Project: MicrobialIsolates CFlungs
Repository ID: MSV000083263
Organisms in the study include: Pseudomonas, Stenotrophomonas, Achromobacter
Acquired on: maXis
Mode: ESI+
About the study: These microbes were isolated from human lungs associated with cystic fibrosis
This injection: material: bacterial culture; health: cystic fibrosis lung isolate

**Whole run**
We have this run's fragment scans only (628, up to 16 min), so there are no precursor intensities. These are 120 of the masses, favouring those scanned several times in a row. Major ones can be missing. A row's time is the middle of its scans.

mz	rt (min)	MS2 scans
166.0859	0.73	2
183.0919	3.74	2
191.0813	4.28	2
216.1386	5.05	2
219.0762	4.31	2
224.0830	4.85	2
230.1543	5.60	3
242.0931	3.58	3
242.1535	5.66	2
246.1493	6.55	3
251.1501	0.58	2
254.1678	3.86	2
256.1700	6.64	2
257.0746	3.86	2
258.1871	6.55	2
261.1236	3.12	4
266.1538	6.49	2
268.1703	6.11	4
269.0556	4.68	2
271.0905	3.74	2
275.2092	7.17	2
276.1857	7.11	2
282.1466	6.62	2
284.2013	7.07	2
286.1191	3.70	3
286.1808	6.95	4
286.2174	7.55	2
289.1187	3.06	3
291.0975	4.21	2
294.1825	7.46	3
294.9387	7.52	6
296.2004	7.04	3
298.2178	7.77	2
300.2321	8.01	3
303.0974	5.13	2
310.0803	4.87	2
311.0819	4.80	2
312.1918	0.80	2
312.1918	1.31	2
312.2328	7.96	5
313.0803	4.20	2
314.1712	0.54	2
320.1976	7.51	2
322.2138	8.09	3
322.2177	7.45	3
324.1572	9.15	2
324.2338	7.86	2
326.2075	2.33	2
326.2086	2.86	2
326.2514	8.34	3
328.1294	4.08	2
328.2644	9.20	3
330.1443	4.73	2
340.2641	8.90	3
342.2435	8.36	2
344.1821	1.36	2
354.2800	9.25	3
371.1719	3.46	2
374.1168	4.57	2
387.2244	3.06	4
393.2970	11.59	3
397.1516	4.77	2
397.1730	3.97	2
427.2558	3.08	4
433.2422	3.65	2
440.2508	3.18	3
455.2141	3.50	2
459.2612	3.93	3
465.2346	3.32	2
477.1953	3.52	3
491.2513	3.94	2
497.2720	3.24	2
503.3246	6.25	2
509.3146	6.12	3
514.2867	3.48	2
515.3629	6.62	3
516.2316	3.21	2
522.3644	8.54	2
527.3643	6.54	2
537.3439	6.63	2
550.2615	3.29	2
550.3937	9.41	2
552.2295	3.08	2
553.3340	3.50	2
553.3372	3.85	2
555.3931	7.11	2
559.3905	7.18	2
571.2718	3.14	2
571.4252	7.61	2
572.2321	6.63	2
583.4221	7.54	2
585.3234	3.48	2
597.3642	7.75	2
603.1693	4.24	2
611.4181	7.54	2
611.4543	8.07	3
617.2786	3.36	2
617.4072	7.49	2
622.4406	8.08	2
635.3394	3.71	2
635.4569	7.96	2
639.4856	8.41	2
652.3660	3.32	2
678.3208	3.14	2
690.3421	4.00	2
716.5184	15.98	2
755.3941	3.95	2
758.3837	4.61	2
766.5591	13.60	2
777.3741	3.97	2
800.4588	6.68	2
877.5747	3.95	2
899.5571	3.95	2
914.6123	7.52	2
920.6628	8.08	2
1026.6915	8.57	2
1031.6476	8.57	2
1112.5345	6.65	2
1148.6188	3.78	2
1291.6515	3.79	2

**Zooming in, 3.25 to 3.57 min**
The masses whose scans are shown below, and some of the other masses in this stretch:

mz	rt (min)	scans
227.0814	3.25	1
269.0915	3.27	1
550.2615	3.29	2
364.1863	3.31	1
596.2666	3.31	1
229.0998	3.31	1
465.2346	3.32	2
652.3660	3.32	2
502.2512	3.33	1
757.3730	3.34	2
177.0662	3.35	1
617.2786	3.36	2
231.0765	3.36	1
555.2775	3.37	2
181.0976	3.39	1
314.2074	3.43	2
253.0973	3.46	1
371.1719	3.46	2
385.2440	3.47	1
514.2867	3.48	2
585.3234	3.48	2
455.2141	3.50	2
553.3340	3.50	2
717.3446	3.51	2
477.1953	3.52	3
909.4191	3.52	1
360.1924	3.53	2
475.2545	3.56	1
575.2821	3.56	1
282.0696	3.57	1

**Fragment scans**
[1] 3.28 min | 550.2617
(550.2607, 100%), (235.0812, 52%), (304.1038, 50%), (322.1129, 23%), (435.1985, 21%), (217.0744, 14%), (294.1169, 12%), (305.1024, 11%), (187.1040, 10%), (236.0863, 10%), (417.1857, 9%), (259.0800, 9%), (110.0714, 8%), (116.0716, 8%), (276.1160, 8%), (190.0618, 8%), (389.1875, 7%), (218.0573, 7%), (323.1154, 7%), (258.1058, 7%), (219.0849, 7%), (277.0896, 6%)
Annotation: Likely formula C24H35N7O8 ([M+H]+, ion C24H36N7O8+). Likely class: Polypeptides.
Fragment ions:
- m/z 110.0714 C5H8N3+
- m/z 116.0716 C5H10NO2+
- m/z 190.0618 C9H8N3O2+
- m/z 217.0744 C15H9N2+
- m/z 276.1160 C5H18N5O8+
- m/z 305.1024 C16H17O6+
- m/z 322.1129 C13H16N5O5+
- m/z 389.1875 C15H27N5O7+•
- m/z 417.1857 C19H25N6O5+ (loss of C5H11NO3)
- m/z 550.2607 C24H36N7O8+ (precursor)

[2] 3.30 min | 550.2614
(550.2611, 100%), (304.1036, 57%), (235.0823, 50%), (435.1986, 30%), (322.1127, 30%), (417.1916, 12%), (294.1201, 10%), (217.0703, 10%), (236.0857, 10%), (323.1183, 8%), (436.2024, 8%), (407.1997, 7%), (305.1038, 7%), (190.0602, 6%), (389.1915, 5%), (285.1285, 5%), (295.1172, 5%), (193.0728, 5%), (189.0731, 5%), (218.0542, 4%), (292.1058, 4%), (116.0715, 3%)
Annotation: Likely formula C24H35N7O8 ([M+H]+, ion C24H36N7O8+). Likely class: Polypeptides.
Fragment ions:
- m/z 116.0715 C5H10NO2+
- m/z 190.0602 C9H8N3O2+
- m/z 305.1038 C16H17O6+
- m/z 407.1997 C15H29N5O8+•
- m/z 550.2611 C24H36N7O8+ (precursor)

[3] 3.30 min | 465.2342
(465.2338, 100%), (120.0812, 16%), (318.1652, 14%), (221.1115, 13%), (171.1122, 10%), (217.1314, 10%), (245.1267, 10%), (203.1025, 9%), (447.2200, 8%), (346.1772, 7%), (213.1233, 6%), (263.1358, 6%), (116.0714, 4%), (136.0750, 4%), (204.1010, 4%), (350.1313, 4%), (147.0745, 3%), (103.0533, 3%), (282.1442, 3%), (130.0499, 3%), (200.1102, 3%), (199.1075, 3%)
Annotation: Tentative composition C22H33N4O7+.
Fragment ions:
- m/z 103.0533 C8H7+
- m/z 116.0714 C5H10NO2+
- m/z 120.0812 C8H10N+
- m/z 130.0499 C5H8NO3+
- m/z 136.0750 C8H10NO+
- m/z 171.1122 C8H15N2O2+
- m/z 199.1075 C9H15N2O3+
- m/z 203.1025 C8H15N2O4+
- m/z 204.1010 C12H14NO2+
- m/z 213.1233 C10H17N2O3+
- m/z 221.1115 C8H17N2O5+
- m/z 245.1267 C14H17N2O2+
- m/z 263.1358 C9H19N4O5+
- m/z 282.1442 C13H20N3O4+ (loss of C9H13NO3)
- m/z 318.1652 C13H24N3O6+ (loss of C9H9NO)
- m/z 346.1772 C18H24N3O4+ (loss of C4H9NO3)
- m/z 447.2200 C22H31N4O6+ (loss of H2O)
- m/z 465.2338 C22H33N4O7+ (precursor)
Structure candidates for C22H32N4O7 [M+H]+, most likely first:
- CC(O)C(NC(=O)C(NC(=O)C1CCCN1C(=O)C(N)Cc1ccccc1)C(C)O)C(=O)O (in silico): 11%
- CC(O)C(NC(=O)C(NC(=O)C(Cc1ccccc1)NC(=O)C1CCCN1)C(C)O)C(=O)O (in silico): 4%
- none of these: 85%

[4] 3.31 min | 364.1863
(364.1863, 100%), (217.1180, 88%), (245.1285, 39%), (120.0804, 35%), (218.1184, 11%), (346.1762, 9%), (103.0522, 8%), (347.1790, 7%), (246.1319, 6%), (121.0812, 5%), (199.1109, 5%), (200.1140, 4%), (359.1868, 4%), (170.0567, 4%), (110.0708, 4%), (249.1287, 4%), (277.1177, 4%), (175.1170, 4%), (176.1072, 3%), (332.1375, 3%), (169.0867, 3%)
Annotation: Likely formula C18H25N3O5 ([M+H]+, ion C18H26N3O5+).
Fragment ions:
- m/z 110.0708 C5H8N3+
- m/z 120.0804 C8H10N+
- m/z 170.0567 C6H8N3O3+ (loss of C12H18O2)
- m/z 199.1109 C14H15O+ (loss of C4H11N3O4)
- m/z 217.1180 C9H17N2O4+ (loss of C9H9NO)
- m/z 245.1285 C14H17N2O2+ (loss of C4H9NO3)
- m/z 277.1177 C14H17N2O4+ (loss of C4H9NO)
- m/z 346.1762 C18H24N3O4+ (loss of H2O)
- m/z 364.1863 C18H26N3O5+ (precursor)
Structure candidates for C18H25N3O5 [M+H]+, most likely first:
- Phe-Pro-Thr, CC(O)C(NC(=O)C1CCCN1C(=O)C(N)Cc1ccccc1)C(=O)O: 49%
- Phe-Thr-Pro, CC(O)C(NC(=O)C(N)Cc1ccccc1)C(=O)N1CCCC1C(=O)O: 3%
- none of these: 48%

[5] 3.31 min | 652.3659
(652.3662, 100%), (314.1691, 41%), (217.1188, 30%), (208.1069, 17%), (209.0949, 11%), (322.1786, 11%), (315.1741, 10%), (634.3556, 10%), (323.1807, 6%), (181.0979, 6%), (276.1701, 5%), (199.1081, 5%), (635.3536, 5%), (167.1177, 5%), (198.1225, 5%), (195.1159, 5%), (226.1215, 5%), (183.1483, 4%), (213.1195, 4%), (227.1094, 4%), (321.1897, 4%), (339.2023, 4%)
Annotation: Likely formula C30H49N7O9 ([M+H]+, ion C30H50N7O9+). Likely class: Polypeptides.
Fragment ions:
- m/z 167.1177 C9H15N2O+
- m/z 181.0979 C9H13N2O2+
- m/z 183.1483 C10H19N2O+
- m/z 195.1159 C15H15+
- m/z 198.1225 C9H16N3O2+
- m/z 199.1081 C9H15N2O3+
- m/z 208.1069 C10H14N3O2+
- m/z 209.0949 C15H13O+
- m/z 213.1195 C5H17N4O5+
- m/z 226.1215 C15H16NO+
- m/z 276.1701 C15H22N3O2+
- m/z 634.3556 C30H48N7O8+ (loss of H2O)
- m/z 652.3662 C30H50N7O9+ (precursor)
Structure candidates for C30H49N7O9 [M+H]+, most likely first:
- CC(C)CC(NC(=O)C1CCCN1C(=O)C(N)CCC(N)=O)C(=O)N1CCCC1C(=O)N1CCCC1C(=O)NC(C(=O)O)C(C)O (in silico): 16%
- none of these: 84%

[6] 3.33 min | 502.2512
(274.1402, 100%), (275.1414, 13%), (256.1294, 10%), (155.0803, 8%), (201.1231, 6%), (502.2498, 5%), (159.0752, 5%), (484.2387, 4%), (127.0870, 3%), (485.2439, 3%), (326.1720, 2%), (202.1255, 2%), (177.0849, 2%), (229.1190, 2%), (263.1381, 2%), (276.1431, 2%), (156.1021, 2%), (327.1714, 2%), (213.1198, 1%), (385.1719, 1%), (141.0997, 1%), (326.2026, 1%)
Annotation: Likely formula C21H35N5O9 ([M+H]+, ion C21H36N5O9+). Likely class: Polypeptides.
Fragment ions:
- m/z 201.1231 C9H17N2O3+
- m/z 256.1294 C11H18N3O4+
- m/z 274.1402 C11H20N3O5+
- m/z 502.2498 C21H36N5O9+ (precursor)
Structure candidates for C21H35N5O9 [M+H]+, most likely first:
- CC(C)CC(NC(=O)C(N)CC(=O)O)C(=O)N1CCCC1C(=O)NCC(=O)NC(C(=O)O)C(C)O (in silico): 7%
- CCC(C)C(NC(=O)C(N)CC(=O)O)C(=O)N1CCCC1C(=O)NCC(=O)NC(C(=O)O)C(C)O (in silico): 4%
- none of these: 89%

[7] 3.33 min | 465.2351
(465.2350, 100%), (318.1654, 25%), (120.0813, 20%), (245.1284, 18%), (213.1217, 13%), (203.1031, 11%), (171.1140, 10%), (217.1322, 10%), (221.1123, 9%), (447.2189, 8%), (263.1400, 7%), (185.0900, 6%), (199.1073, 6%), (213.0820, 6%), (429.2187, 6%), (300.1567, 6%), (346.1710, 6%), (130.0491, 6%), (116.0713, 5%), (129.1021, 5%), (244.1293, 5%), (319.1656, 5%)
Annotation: Likely formula C22H32N4O7 ([M+H]+, ion C22H33N4O7+).
Fragment ions:
- m/z 116.0713 C5H10NO2+
- m/z 120.0813 C8H10N+
- m/z 129.1021 C6H13N2O+
- m/z 130.0491 C5H8NO3+
- m/z 199.1073 C9H15N2O3+
- m/z 203.1031 C8H15N2O4+
- m/z 213.0820 C4H13N4O6+
- m/z 213.1217 C10H17N2O3+
- m/z 217.1322 C13H17N2O+
- m/z 221.1123 C8H17N2O5+
- m/z 244.1293 C10H18N3O4+
- m/z 245.1284 C14H17N2O2+
- m/z 263.1400 C14H19N2O3+
- m/z 318.1654 C13H24N3O6+ (loss of C9H9NO)
- m/z 319.1656 C17H23N2O4+ (loss of C5H10N2O3)
- m/z 346.1710 C15H26N2O7+•
- m/z 465.2350 C22H33N4O7+ (precursor)
Structure candidates for C22H32N4O7 [M+H]+, most likely first:
- CC(O)C(NC(=O)C(NC(=O)C1CCCN1C(=O)C(N)Cc1ccccc1)C(C)O)C(=O)O (in silico): 11%
- CC(O)C(NC(=O)C(NC(=O)C(Cc1ccccc1)NC(=O)C1CCCN1)C(C)O)C(=O)O (in silico): 3%
- none of these: 86%

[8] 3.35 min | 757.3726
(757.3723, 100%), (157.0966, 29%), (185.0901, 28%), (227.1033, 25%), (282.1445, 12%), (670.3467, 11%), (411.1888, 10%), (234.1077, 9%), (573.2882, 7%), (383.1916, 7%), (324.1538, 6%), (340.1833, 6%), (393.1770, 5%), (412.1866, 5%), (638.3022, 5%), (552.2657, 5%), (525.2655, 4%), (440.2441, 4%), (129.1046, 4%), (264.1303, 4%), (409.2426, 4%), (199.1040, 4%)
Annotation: Likely formula C32H52N8O13 ([M+H]+, ion C32H53N8O13+).
Fragment ions:
- m/z 157.0966 C7H13N2O2+
- m/z 264.1303 C8H18N5O5+
- m/z 324.1538 C15H22N3O5+
- m/z 340.1833 C11H26N5O7+
- m/z 757.3723 C32H53N8O13+ (precursor)

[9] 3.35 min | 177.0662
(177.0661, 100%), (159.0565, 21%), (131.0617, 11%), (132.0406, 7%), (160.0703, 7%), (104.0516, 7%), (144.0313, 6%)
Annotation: Tentative composition C9H9N2O2+. The call may need more than this one scan.

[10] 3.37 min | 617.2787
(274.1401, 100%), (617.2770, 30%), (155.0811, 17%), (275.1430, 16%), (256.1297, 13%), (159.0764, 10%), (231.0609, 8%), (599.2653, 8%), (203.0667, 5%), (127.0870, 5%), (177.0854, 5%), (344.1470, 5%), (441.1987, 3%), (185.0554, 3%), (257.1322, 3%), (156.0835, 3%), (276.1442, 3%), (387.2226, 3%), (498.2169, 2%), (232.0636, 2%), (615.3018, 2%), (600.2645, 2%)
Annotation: Likely formula C25H40N6O12 ([M+H]+, ion C25H41N6O12+). Likely class: Polypeptides.
Fragment ions:
- m/z 127.0870 C6H11N2O+
- m/z 155.0811 C7H11N2O2+
- m/z 159.0764 C6H11N2O3+
- m/z 256.1297 C11H18N3O4+
- m/z 274.1401 C11H20N3O5+
- m/z 599.2653 C25H39N6O11+ (loss of H2O)
- m/z 617.2770 C25H41N6O12+ (precursor)

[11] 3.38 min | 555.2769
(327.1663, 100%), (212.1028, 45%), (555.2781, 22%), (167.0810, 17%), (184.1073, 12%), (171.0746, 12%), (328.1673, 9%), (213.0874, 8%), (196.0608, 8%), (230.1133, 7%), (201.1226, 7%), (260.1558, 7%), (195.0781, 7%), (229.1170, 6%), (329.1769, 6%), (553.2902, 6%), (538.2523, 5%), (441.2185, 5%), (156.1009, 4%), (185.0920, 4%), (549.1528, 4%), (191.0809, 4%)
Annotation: Likely formula C24H38N6O9 ([M+H]+, ion C24H39N6O9+). Likely class: Polypeptides.
Fragment ions:
- m/z 156.1009 C8H14NO2+
- m/z 167.0810 C8H11N2O2+
- m/z 171.0746 C5H9N5O2+•
- m/z 184.1073 C8H14N3O2+
- m/z 185.0920 C8H13N2O3+
- m/z 191.0809 C10H11N2O2+
- m/z 201.1226 C9H17N2O3+
- m/z 212.1028 C9H14N3O3+
- m/z 229.1170 C10H17N2O4+
- m/z 230.1133 C9H16N3O4+
- m/z 538.2523 C24H36N5O9+ (loss of NH3)
- m/z 555.2781 C24H39N6O9+ (precursor)
Structure candidates for C24H38N6O9 [M+H]+, most likely first:
- CCC(C)C(NC(=O)C(N)CC(=O)O)C(=O)N1CCCC1C(=O)NC(CC(N)=O)C(=O)N1CCCC1C(=O)O (in silico): 7%
- CC(C)CC(NC(=O)C(N)CC(=O)O)C(=O)N1CCCC1C(=O)NC(CC(N)=O)C(=O)N1CCCC1C(=O)O (in silico): 3%
- none of these: 90%

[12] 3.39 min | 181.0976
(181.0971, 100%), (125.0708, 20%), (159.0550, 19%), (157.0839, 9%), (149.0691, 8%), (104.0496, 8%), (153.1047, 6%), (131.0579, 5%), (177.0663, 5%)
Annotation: Tentative composition C9H13N2O2+.

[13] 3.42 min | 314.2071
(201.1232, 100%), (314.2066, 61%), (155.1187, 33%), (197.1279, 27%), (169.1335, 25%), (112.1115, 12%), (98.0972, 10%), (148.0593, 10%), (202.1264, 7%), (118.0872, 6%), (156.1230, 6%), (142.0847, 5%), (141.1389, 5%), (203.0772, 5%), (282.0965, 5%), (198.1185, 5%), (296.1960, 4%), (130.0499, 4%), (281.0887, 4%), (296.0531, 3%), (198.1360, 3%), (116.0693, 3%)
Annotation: Ion formula C15H28N3O4+; adduct and structure open. Likely class: Carboxylic acids and derivatives.
Fragment ions:
- m/z 98.0972 C6H12N+
- m/z 112.1115 C7H14N+
- m/z 118.0872 C5H12NO2+ (loss of C10H16N2O2)
- m/z 130.0499 C5H8NO3+ (loss of C10H20N2O)
- m/z 141.1389 C8H17N2+ (loss of C7H11NO4)
- m/z 148.0593 C5H10NO4+ (loss of C10H18N2)
- m/z 155.1187 C8H15N2O+ (loss of C7H13NO3)
- m/z 169.1335 C9H17N2O+ (loss of C6H11NO3)
- m/z 197.1279 C10H17N2O2+ (loss of C5H11NO2)
- m/z 201.1232 C9H17N2O3+ (loss of C6H11NO)
- m/z 296.1960 C15H26N3O3+ (loss of H2O)
- m/z 314.2066 C15H28N3O4+ (precursor)

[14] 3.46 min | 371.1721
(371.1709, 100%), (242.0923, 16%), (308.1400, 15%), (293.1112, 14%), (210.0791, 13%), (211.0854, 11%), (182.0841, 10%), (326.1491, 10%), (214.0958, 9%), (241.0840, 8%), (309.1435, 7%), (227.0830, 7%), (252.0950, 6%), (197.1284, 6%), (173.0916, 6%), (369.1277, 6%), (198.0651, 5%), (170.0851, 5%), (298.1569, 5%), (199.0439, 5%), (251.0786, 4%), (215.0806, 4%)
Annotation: Losses from the precursor: CH3NO to 326.1491. Formula: undetermined. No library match.

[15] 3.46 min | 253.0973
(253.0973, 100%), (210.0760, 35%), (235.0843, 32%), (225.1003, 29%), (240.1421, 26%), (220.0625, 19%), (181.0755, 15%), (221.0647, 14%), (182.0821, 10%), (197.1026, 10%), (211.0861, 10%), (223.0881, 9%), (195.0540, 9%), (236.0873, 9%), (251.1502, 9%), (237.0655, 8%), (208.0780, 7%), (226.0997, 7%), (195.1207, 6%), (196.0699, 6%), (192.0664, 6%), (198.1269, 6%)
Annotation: Likely formula C15H12N2O2 ([M+H]+, ion C15H13N2O2+).

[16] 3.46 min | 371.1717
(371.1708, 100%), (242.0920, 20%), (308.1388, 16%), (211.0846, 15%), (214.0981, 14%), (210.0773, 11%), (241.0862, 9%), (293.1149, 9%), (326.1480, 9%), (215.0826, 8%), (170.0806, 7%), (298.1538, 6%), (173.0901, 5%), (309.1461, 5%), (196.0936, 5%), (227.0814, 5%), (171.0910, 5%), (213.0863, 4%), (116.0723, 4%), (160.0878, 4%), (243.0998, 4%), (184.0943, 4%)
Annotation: Losses from the precursor: CH3NO to 326.1480. Tentative formulas, best first: C19H23N4O4+ 0.36. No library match.

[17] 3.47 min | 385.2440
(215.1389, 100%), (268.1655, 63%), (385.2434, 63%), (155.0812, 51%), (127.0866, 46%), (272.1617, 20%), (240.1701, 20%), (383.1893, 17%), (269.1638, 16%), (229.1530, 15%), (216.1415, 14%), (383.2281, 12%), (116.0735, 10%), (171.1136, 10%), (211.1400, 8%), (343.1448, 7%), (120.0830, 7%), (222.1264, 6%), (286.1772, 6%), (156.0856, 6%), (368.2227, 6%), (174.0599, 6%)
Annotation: Likely formula C18H32N4O5 ([M+H]+, ion C18H33N4O5+). Likely class: Polypeptides.
Fragment ions:
- m/z 127.0866 C6H11N2O+
- m/z 155.0812 C7H11N2O2+
- m/z 171.1136 C8H15N2O2+
- m/z 211.1400 C6H19N4O4+ (loss of C12H14O)
- m/z 215.1389 C10H19N2O3+ (loss of C8H14N2O2)
- m/z 222.1264 C16H16N+
- m/z 229.1530 C11H21N2O3+ (loss of C7H12N2O2)
- m/z 240.1701 C12H22N3O2+ (loss of C6H11NO3)
- m/z 268.1655 C13H22N3O3+ (loss of C5H11NO2)
- m/z 269.1638 C17H21N2O+
- m/z 385.2434 C18H33N4O5+ (precursor)

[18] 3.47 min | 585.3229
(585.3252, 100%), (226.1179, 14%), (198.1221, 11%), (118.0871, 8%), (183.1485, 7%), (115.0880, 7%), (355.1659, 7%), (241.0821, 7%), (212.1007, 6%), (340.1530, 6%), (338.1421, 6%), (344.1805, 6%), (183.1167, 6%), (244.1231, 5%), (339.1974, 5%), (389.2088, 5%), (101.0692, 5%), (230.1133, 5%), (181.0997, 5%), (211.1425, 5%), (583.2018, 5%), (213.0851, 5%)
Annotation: By mass alone: 118.0871 C5H12NO2+. Formula: undetermined. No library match.

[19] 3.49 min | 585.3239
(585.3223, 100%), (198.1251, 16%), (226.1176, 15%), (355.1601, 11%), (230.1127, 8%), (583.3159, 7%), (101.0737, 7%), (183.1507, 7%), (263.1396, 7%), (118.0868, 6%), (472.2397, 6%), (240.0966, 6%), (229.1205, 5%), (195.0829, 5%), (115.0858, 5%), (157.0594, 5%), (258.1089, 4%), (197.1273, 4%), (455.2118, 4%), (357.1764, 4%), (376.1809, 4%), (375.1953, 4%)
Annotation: Tentative composition C26H45N6O9+.
Fragment ions:
- m/z 115.0858 C5H11N2O+
- m/z 118.0868 C5H12NO2+
- m/z 197.1273 C10H17N2O2+
- m/z 226.1176 C10H16N3O3+
- m/z 230.1127 C9H16N3O4+
- m/z 240.0966 C10H14N3O4+
- m/z 258.1089 C10H16N3O5+
- m/z 263.1396 C14H19N2O3+
- m/z 355.1601 C15H23N4O6+
- m/z 357.1764 C15H25N4O6+
- m/z 376.1809 C14H26N5O7+
- m/z 455.2118 C20H31N4O8+ (loss of C6H14N2O)
- m/z 472.2397 C20H34N5O8+ (loss of C6H11NO)
Structure candidates for C26H44N6O9 [M+H]+, most likely first:
- CC(C)CC(N)C(=O)N1CCCC1C(=O)NC(CCC(N)=O)C(=O)NC(CCC(=O)O)C(=O)NC(C(=O)O)C(C)C (in silico): 10%
- CC(C)CC(NC(=O)C(CCC(N)=O)NC(=O)C1CCCN1C(=O)C(N)C(C)C)C(=O)NC(CCC(=O)O)C(=O)O: 7%
- none of these: 83%

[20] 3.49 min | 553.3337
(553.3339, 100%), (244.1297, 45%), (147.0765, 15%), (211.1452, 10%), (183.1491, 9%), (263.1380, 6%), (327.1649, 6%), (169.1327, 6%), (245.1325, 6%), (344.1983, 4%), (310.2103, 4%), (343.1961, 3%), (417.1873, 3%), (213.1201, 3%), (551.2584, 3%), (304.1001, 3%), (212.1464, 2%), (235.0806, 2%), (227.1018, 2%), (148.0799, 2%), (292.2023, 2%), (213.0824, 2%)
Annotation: [M+H]+ of C26H44N6O7; a weak lead is CC(C)CC(N)C(=O)N1CCCC1C(=O)NC(C(=O)N1CCCC1C(=O)NC(CCC(N)=O)C(=O)O)C(C)C or something close to it.
Fragment ions:
- m/z 147.0765 C5H11N2O3+
- m/z 169.1327 C9H17N2O+
- m/z 183.1491 C10H19N2O+
- m/z 211.1452 C11H19N2O2+
- m/z 213.0824 C4H13N4O6+
- m/z 213.1201 C5H17N4O5+
- m/z 227.1018 C10H15N2O4+
- m/z 244.1297 C10H18N3O4+
- m/z 263.1380 C14H19N2O3+
- m/z 292.2023 C16H26N3O2+
- m/z 327.1649 C14H23N4O5+
- m/z 343.1961 C15H27N4O5+
- m/z 553.3339 C26H45N6O7+ (precursor)

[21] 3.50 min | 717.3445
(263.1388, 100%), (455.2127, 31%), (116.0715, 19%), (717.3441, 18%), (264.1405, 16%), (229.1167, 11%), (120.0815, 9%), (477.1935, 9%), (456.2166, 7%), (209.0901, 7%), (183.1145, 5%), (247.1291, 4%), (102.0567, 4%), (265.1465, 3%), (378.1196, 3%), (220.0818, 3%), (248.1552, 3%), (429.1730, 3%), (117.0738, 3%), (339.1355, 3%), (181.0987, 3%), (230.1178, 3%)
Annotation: Likely formula C34H48N6O11 ([M+H]+, ion C34H49N6O11+).
Fragment ions:
- m/z 116.0715 C5H10NO2+
- m/z 120.0815 C8H10N+
- m/z 263.1388 C14H19N2O3+
- m/z 717.3441 C34H49N6O11+ (precursor)

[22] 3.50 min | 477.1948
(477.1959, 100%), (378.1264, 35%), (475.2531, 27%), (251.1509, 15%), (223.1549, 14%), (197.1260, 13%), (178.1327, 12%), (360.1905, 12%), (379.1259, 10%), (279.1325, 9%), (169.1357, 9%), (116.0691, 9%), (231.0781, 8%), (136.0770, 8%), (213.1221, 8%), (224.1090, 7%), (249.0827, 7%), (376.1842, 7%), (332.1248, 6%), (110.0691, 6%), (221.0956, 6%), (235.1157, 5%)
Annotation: Tentative composition C20H30N4NaO8+. Another ion of the same compound would help confirm this.
Fragment ions:
- m/z 110.0691 C3H9N3Na+
- m/z 197.1260 C8H18N2NaO2+
- m/z 221.0956 C16H13O+
- m/z 477.1959 C20H30N4NaO8+ (precursor)

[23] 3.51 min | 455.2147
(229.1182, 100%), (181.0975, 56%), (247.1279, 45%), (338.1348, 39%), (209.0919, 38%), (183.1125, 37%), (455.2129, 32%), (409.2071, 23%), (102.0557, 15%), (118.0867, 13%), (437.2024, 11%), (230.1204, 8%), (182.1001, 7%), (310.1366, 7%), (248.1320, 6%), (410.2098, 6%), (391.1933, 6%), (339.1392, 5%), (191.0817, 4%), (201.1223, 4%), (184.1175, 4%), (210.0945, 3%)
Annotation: Ion formula C20H31N4O8+; adduct and structure open.
Fragment ions:
- m/z 102.0557 C4H8NO2+
- m/z 118.0867 C5H12NO2+
- m/z 181.0975 C9H13N2O2+
- m/z 183.1125 C9H15N2O2+
- m/z 191.0817 C10H11N2O2+
- m/z 201.1223 C9H17N2O3+
- m/z 209.0919 C10H13N2O3+
- m/z 229.1182 C10H17N2O4+
- m/z 247.1279 C10H19N2O5+
- m/z 338.1348 C15H20N3O6+ (loss of C5H11NO2)
- m/z 409.2071 C19H29N4O6+ (loss of CH2O2)
- m/z 437.2024 C20H29N4O7+ (loss of H2O)
- m/z 455.2129 C20H31N4O8+ (precursor)

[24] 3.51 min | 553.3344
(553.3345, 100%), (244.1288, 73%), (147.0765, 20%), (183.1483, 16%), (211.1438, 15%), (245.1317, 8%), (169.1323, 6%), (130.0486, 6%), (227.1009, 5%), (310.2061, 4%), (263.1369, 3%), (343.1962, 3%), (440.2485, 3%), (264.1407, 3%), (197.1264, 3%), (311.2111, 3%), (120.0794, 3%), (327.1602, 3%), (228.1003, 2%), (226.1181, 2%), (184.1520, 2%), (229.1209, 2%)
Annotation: [M+H]+ of C26H44N6O7; a weak lead is CC(C)CC(N)C(=O)N1CCCC1C(=O)NC(C(=O)N1CCCC1C(=O)NC(CCC(N)=O)C(=O)O)C(C)C or something close to it.
Fragment ions:
- m/z 147.0765 C5H11N2O3+
- m/z 183.1483 C10H19N2O+
- m/z 211.1438 C11H19N2O2+
- m/z 244.1288 C10H18N3O4+
- m/z 310.2061 C11H28N5O5+
- m/z 343.1962 C15H27N4O5+
- m/z 440.2485 C20H34N5O6+ (loss of C6H11NO)
- m/z 553.3345 C26H45N6O7+ (precursor)

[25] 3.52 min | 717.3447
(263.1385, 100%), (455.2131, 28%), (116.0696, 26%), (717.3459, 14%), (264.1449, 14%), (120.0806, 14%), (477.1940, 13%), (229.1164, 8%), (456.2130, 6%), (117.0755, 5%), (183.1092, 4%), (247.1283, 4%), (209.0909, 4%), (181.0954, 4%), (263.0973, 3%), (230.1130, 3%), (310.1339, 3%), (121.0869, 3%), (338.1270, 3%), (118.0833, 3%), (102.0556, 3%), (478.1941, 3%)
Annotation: Likely formula C34H48N6O11 ([M+H]+, ion C34H49N6O11+).
Fragment ions:
- m/z 116.0696 C5H10NO2+
- m/z 120.0806 C8H10N+
- m/z 183.1092 C4H15N4O4+
- m/z 209.0909 C10H13N2O3+
- m/z 263.1385 C14H19N2O3+
- m/z 455.2131 C20H31N4O8+
- m/z 456.2130 C24H30N3O6+
- m/z 717.3459 C34H49N6O11+ (precursor)

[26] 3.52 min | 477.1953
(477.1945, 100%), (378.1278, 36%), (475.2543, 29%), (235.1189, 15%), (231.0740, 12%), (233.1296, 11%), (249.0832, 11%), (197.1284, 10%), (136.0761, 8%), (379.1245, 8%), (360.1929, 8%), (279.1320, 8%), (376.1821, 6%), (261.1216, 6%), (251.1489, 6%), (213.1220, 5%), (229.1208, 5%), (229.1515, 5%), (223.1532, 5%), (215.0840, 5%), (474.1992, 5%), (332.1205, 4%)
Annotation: Ion formula C20H30N4NaO8+; adduct and structure open. Another ion of the same compound would help confirm this.
Fragment ions:
- m/z 136.0761 C8H10NO+
- m/z 229.1515 C9H22N2NaO3+
- m/z 231.0740 C10H12N2NaO3+
- m/z 332.1205 C14H19N3NaO5+ (loss of C6H11NO3)
- m/z 360.1929 C19H26N3O4+ (loss of CH4NNaO4)
- m/z 376.1821 C17H27N3NaO5+ (loss of C3H3NO3)
- m/z 477.1945 C20H30N4NaO8+ (precursor)

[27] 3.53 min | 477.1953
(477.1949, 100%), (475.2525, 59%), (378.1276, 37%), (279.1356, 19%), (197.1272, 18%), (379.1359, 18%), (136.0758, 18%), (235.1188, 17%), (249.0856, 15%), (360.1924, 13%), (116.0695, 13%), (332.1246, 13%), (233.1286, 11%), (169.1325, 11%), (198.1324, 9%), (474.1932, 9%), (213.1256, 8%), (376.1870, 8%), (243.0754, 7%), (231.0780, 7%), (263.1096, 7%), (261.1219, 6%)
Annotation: Tentative composition C20H30N4NaO8+. Another ion of the same compound would help confirm this.
Fragment ions:
- m/z 116.0695 C5H10NO2+
- m/z 136.0758 C8H10NO+
- m/z 169.1325 C9H17N2O+
- m/z 360.1924 C19H26N3O4+ (loss of CH4NNaO4)
- m/z 376.1870 C19H26N3O5+ (loss of CH4NNaO3)

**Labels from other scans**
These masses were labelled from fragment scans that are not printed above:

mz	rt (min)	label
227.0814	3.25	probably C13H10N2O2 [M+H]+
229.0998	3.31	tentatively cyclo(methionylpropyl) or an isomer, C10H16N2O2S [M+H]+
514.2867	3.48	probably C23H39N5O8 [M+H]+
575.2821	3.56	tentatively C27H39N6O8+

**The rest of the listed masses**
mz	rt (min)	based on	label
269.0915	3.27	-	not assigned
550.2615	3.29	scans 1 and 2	probably C24H35N7O8 [M+H]+
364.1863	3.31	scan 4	probably C18H25N3O5 [M+H]+
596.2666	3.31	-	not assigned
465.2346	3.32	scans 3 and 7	probably C22H32N4O7 [M+H]+
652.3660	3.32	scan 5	probably C30H49N7O9 [M+H]+
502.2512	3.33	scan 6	probably C21H35N5O9 [M+H]+
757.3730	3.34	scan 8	probably C32H52N8O13 [M+H]+
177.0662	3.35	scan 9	tentatively C9H9N2O2+
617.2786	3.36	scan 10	probably C25H40N6O12 [M+H]+
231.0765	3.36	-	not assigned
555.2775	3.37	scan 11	probably C24H38N6O9 [M+H]+
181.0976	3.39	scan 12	tentatively C9H13N2O2+
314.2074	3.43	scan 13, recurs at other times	C15H28N3O4+ (perhaps background, or a peak's tail)
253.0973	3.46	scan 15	probably C15H12N2O2 [M+H]+
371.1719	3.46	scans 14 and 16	not assigned
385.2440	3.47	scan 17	probably C18H32N4O5 [M+H]+
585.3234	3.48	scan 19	tentatively C26H45N6O9+
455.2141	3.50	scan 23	C20H31N4O8+
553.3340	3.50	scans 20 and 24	tentatively CC(C)CC(N)C(=O)N1CCCC1C(=O)NC(C(=O)N1CCCC1C(=O)NC(CCC(N)=O)C(=O)O)C(C)C or an isomer, C26H44N6O7 [M+H]+
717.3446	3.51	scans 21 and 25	probably C34H48N6O11 [M+H]+
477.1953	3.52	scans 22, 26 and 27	tentatively C20H30N4NaO8+
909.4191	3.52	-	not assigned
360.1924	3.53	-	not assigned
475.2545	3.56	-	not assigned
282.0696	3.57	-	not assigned